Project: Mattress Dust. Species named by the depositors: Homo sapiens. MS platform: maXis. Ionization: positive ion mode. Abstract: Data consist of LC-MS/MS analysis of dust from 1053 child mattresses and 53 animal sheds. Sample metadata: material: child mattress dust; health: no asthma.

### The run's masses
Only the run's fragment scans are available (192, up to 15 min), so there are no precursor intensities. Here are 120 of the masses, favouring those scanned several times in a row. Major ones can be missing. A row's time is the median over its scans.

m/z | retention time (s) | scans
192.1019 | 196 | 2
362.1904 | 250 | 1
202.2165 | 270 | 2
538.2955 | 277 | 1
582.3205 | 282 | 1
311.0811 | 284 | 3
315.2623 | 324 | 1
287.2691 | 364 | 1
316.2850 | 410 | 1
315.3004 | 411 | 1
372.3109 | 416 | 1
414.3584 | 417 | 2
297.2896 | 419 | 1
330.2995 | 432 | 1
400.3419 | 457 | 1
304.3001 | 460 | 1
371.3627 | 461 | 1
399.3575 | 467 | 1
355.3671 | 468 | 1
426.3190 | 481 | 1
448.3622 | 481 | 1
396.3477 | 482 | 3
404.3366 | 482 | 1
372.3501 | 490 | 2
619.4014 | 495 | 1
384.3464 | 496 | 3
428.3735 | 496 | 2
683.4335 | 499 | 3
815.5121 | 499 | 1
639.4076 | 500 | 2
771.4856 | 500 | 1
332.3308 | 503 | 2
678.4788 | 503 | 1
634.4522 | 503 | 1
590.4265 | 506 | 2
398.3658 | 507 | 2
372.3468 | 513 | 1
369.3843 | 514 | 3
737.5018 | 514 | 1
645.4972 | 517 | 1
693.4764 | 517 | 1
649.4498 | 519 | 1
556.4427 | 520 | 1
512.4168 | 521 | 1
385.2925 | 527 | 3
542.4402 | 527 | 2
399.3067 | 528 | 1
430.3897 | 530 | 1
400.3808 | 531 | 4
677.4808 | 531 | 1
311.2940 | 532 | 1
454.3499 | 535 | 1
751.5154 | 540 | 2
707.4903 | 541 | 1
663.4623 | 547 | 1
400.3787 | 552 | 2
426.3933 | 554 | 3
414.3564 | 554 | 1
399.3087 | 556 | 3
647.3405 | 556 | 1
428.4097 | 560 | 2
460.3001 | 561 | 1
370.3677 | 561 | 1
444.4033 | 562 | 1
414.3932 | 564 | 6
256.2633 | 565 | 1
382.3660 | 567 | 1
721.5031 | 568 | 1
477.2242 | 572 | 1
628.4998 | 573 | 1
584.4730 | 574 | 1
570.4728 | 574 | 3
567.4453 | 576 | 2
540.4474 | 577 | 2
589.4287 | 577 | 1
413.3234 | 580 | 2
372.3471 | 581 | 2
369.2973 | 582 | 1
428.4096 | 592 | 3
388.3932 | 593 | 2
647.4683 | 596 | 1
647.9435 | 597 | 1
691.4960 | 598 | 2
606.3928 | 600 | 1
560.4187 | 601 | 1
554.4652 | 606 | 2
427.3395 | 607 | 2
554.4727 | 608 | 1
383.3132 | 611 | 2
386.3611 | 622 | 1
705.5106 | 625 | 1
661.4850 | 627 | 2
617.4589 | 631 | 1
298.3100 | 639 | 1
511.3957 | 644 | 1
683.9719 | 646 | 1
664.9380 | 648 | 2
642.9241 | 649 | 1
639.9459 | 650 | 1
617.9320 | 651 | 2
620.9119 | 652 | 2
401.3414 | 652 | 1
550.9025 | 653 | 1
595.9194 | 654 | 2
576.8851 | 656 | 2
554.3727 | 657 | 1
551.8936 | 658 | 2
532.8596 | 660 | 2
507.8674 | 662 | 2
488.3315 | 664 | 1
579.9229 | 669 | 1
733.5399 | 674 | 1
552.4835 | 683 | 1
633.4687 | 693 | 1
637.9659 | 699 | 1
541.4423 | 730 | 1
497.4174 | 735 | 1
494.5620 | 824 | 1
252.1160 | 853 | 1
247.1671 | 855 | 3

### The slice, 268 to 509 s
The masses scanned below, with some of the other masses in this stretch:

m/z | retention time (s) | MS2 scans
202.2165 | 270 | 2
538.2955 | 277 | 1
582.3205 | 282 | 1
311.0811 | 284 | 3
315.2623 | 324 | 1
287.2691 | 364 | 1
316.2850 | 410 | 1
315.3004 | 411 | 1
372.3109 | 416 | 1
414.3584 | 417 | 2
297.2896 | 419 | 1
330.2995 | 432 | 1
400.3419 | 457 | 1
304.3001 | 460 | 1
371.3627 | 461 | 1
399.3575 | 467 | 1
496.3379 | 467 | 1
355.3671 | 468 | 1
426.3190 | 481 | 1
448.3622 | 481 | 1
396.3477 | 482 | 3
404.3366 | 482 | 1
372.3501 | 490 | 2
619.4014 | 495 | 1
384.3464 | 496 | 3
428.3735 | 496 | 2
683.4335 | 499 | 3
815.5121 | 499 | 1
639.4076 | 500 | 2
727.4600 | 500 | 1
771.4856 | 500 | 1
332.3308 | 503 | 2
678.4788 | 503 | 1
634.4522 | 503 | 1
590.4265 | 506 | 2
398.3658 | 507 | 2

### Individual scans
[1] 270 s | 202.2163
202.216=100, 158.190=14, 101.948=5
The ion is C12H28NO+. (p = 0.99)

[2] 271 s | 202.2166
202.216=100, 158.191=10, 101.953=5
The ion is C12H28NO+. (p = 0.99)

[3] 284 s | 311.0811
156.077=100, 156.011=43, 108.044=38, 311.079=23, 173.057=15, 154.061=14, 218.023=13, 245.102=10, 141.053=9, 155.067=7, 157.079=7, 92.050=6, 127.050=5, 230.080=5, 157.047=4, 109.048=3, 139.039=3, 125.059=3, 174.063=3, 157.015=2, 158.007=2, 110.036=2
[M+H]+ of C12H14N4O4S, probably Sulfadimethoxine, COc1cc(NS(=O)(=O)c2ccc(N)cc2)nc(OC)n1. (p = 0.78). Class: Benzene and substituted derivatives.
Chance of each structure for C12H14N4O4S [M+H]+: Sulfadimethoxine, COc1cc(NS(=O)(=O)c2ccc(N)cc2)nc(OC)n1 0.78; sulphamoprine, COc1cc(OC)nc(NS(=O)(=O)c2ccc(N)cc2)n1 0.09; Sulfadoxine, COc1ncnc(NS(=O)(=O)c2ccc(N)cc2)c1OC 0.05; something else 0.08

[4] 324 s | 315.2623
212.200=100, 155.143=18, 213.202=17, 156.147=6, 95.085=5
Tentatively 2-[3-(decanoylamino)propyl-dimethylazaniumyl]acetate, CCCCCCCCCC(=O)NCCC[N+](C)(C)CC(=O)[O-] (C17H34N2O3, [M+H]+). (p = 0.54).
Chance of each structure for C17H34N2O3 [M+H]+: 2-[3-(decanoylamino)propyl-dimethylazaniumyl]acetate, CCCCCCCCCC(=O)NCCC[N+](C)(C)CC(=O)[O-] 0.54; something else 0.46

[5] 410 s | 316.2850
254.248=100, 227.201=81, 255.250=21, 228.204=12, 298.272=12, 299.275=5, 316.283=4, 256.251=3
Ion C18H38NO3+, likely [M+H]+ of C18H37NO3; structure open. (p = 0.82)

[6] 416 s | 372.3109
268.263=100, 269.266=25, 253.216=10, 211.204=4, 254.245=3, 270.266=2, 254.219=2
Best ion formula, uncertain: C21H42NO4+. (p = 0.60)

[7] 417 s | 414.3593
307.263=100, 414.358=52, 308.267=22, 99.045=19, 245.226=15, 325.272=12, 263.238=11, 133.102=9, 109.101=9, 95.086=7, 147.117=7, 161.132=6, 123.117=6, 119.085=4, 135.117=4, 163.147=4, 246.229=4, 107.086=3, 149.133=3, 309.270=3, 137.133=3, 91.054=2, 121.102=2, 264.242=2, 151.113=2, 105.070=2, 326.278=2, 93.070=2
Best ion formula, uncertain: C24H48NO4+. Some main peaks are unassigned, so the spectrum may be mixed.

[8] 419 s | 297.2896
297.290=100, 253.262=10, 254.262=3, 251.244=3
Best ion formula, uncertain: C18H37N2O+. (p = 0.59).
Chance of each structure: CCCCCCCCCCCCC1=NCC[N+]1(C)CCO as [M]+ 0.13; 2-(2-tridecyl-4,5-dihydroimidazol-1-yl)ethanol, CCCCCCCCCCCCCC1=NCCN1CCO as [M+H]+ 0.03; something else 0.84

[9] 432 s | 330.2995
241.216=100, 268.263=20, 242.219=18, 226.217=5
Best ion formula, uncertain: C19H40NO3+. (p = 0.52)

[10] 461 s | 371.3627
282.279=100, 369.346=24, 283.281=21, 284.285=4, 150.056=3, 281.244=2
Best ion formula, uncertain: C22H47N2O2+. (p = 0.63).
Chance of each structure: CCCCCCCCCCCCCCC(=O)NCCC[N+](C)(C)CCO as [M]+ 0.10; CCCCCCCCCCCCCCCC(=O)NCCN(CC)CCO as [M+H]+ (in silico) 0.04; something else 0.86

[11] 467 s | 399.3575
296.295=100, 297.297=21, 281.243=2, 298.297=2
Likely pendecamaine, CCCCCCCCCCCCCCCC(=O)NCCC[N+](C)(C)CC(=O)[O-] or a close isomer (C23H46N2O3, [M+H]+). (p = 0.80) Class: Carboxylic acids and derivatives.

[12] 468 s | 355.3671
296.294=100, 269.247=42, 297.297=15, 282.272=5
Tentatively 3-(hexadecanoylamino)propyl-trimethylazanium, CCCCCCCCCCCCCCCC(=O)NCCC[N+](C)(C)C or a related isomer (C22H47N2O, [M]+). (p = 0.51) Class: Fatty Acyls.

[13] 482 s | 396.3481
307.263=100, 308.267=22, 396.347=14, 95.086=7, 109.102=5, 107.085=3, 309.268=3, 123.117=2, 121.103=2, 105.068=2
Best ion formula, uncertain: C24H46NO3+. (p = 0.63).
Chance of each structure for C24H46NO3 [M]+: CCCCCC=CCC=CCCCCCCCC(=O)OCC[N+](C)(C)CCO (in silico) 0.16; something else 0.84

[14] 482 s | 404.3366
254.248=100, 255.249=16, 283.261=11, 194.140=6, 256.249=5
Best ion formula, uncertain: C22H46NO5+. This scan alone may not settle the call. (p = 0.81)

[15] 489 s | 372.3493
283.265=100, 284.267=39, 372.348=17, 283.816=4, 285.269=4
Tentatively 2-hexadecanoyloxyethyl-(2-hydroxyethyl)-dimethylazanium, CCCCCCCCCCCCCCCC(=O)OCC[N+](C)(C)CCO or a related isomer (C22H46NO3, [M]+). (p = 0.63) Class: Organonitrogen compounds.

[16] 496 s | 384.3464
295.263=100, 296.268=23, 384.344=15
The ion is C23H46NO3+. (p = 0.95)

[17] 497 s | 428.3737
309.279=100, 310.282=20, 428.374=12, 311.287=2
Tentatively CCCCCCCCC=CCCCCCCCC(=O)OCC[N+](C)(CCO)CCO or a related isomer (C25H50NO4, [M]+). (p = 0.59)

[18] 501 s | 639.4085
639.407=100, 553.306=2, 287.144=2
Best ion formula, uncertain: C35H59O10+. This scan alone may not settle the call. (p = 0.84).
Chance of each structure for C35H58O10 [M+H]+: CCCCCCC1C(=O)OC(C)C(O)C=CC=CC=CC=CC=C(C)C(O)CC(O)CC(O)CC(O)CC(O)CC(O)CC1O 0.12; something else 0.88

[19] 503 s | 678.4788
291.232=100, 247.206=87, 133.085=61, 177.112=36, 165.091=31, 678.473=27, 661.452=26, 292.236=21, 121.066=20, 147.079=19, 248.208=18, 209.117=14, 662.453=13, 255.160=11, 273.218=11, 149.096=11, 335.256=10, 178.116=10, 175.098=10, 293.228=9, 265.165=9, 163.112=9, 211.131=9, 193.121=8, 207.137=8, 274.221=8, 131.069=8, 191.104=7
Tentatively CCCCCCCCCc1ccc(OCCOCCOCCOCCOCCOCCOCCOCCOCCOCCO)cc1 or a related isomer (C35H64O11, [M+NH4]+). (p = 0.50).
Chance of each structure for C35H64O11 [M+NH4]+: CCCCCCCCCc1ccc(OCCOCCOCCOCCOCCOCCOCCOCCOCCOCCO)cc1 0.27; CCCCCCC(C)(C)c1ccc(OCCOCCOCCOCCOCCOCCOCCOCCOCCOCCO)cc1 0.16; CC(C)CC(C)CC(C)c1ccc(OCCOCCOCCOCCOCCOCCOCCOCCOCCOCCO)cc1 0.04; something else 0.53

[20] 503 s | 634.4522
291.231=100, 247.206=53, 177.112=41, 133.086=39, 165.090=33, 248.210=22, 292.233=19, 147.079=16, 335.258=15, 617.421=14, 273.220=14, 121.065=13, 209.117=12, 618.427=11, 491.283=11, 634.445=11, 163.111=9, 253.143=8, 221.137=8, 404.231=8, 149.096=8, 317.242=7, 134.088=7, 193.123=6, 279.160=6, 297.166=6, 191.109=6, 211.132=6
Tentatively Nonoxynol-9, CCCCCCCCCc1ccc(OCCOCCOCCOCCOCCOCCOCCOCCOCCO)cc1 (C33H60O10, [M+NH4]+). (p = 0.53). Class: Phenol ethers.
Chance of each structure for C33H60O10 [M+NH4]+: Nonoxynol-9, CCCCCCCCCc1ccc(OCCOCCOCCOCCOCCOCCOCCOCCOCCO)cc1 0.53; CCC(C)CCC(CC)c1ccc(OCCOCCOCCOCCOCCOCCOCCOCCOCCO)cc1 0.07; CCC(C)CC(C)(CC)c1ccc(OCCOCCOCCOCCOCCOCCOCCOCCOCCO)cc1 0.06; CCCCCCC(C)(C)c1ccc(OCCOCCOCCOCCOCCOCCOCCOCCOCCO)cc1 0.05; something else 0.29

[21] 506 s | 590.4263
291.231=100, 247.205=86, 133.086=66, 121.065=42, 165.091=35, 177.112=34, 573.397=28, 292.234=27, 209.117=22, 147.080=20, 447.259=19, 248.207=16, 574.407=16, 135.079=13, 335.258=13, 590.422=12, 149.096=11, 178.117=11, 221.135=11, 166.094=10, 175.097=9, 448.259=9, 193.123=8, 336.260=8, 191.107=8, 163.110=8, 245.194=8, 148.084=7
Tentatively CCCCCCCCCc1ccc(OCCOCCOCCOCCOCCOCCOCCOCCO)cc1 or a related isomer (C31H56O9, [M+NH4]+). (p = 0.52). Class: Benzene and substituted derivatives.
Chance of each structure for C31H56O9 [M+NH4]+: CCCCCCC(C)(C)c1ccc(OCCOCCOCCOCCOCCOCCOCCOCCO)cc1 0.19; CCCCCCCCCc1ccc(OCCOCCOCCOCCOCCOCCOCCOCCO)cc1 0.19; something else 0.62

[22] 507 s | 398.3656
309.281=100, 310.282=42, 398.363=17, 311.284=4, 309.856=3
Tentatively CCCCCCCCC=CCCCCCCCC(=O)OCC[N+](C)(C)CCO or a related isomer (C24H48NO3, [M]+). (p = 0.58) Class: Fatty Acyls.

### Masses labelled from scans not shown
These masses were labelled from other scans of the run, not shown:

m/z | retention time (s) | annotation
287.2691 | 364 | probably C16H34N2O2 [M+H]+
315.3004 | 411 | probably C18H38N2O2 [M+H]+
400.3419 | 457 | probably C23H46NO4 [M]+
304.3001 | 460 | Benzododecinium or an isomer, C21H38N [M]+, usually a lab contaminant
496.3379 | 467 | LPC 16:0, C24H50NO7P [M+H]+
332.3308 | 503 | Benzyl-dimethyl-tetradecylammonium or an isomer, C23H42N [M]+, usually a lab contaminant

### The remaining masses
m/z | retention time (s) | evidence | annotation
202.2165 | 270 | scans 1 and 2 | C12H28NO+
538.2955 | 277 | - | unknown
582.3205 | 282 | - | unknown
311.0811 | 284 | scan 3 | likely Sulfadimethoxine, C12H14N4O4S [M+H]+, often an added standard
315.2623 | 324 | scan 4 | tentatively 2-[3-(decanoylamino)propyl-dimethylazaniumyl]acetate, C17H34N2O3 [M+H]+, usually a lab contaminant
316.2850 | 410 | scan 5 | probably C18H37NO3 [M+H]+
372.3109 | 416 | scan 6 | tentatively C21H42NO4+
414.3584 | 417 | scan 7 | tentatively C24H48NO4+ (the spectrum may be mixed)
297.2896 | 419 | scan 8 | tentatively C18H37N2O+
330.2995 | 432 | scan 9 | tentatively C19H40NO3+
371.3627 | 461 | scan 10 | tentatively C22H47N2O2+
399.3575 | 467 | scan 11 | likely pendecamaine or an isomer, C23H46N2O3 [M+H]+, usually a lab contaminant
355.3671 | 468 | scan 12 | tentatively 3-(hexadecanoylamino)propyl-trimethylazanium or an isomer, C22H47N2O [M]+, usually a lab contaminant
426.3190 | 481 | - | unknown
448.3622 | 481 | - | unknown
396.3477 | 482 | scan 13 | tentatively C24H46NO3+
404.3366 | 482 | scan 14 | tentatively C22H46NO5+
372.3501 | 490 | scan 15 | tentatively 2-hexadecanoyloxyethyl-(2-hydroxyethyl)-dimethylazanium or an isomer, C22H46NO3 [M]+
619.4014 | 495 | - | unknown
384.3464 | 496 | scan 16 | C23H46NO3+
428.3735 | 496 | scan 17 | tentatively CCCCCCCCC=CCCCCCCCC(=O)OCC[N+](C)(CCO)CCO or an isomer, C25H50NO4 [M]+, usually a lab contaminant
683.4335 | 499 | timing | probably [M+Na]+ of the molecule that gives 678.4788 (C35H64O11), usually a lab contaminant
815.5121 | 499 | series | probably a PEG-type polymer or detergent, one of a series 44.026 Da apart in neutral mass
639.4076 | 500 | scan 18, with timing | tentatively C35H59O10+, though it may just be [M+Na]+ of the molecule that gives 634.4522 (tentatively Nonoxynol-9), usually a lab contaminant
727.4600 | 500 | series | probably a PEG-type polymer or detergent, one of a series 44.026 Da apart in neutral mass
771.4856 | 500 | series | probably a PEG-type polymer or detergent, one of a series 44.026 Da apart in neutral mass
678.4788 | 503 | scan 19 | tentatively CCCCCCCCCc1ccc(OCCOCCOCCOCCOCCOCCOCCOCCOCCOCCO)cc1 or an isomer, C35H64O11 [M+NH4]+, usually a lab contaminant
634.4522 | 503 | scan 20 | tentatively Nonoxynol-9, C33H60O10 [M+NH4]+, usually a lab contaminant
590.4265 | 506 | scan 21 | tentatively CCCCCCCCCc1ccc(OCCOCCOCCOCCOCCOCCOCCOCCO)cc1 or an isomer, C31H56O9 [M+NH4]+, usually a lab contaminant
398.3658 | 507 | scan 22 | tentatively CCCCCCCCC=CCCCCCCCC(=O)OCC[N+](C)(C)CCO or an isomer, C24H48NO3 [M]+, usually a lab contaminant

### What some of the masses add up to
- At 503 s, 2 masses probably come from one molecule, tentatively CCCCCCCCCc1ccc(OCCOCCOCCOCCOCCOCCOCCOCCOCCOCCO)cc1 or an isomer (C35H64O11), usually a lab contaminant: 678.4788 [M+NH4]+ and 683.4335 [M+Na]+.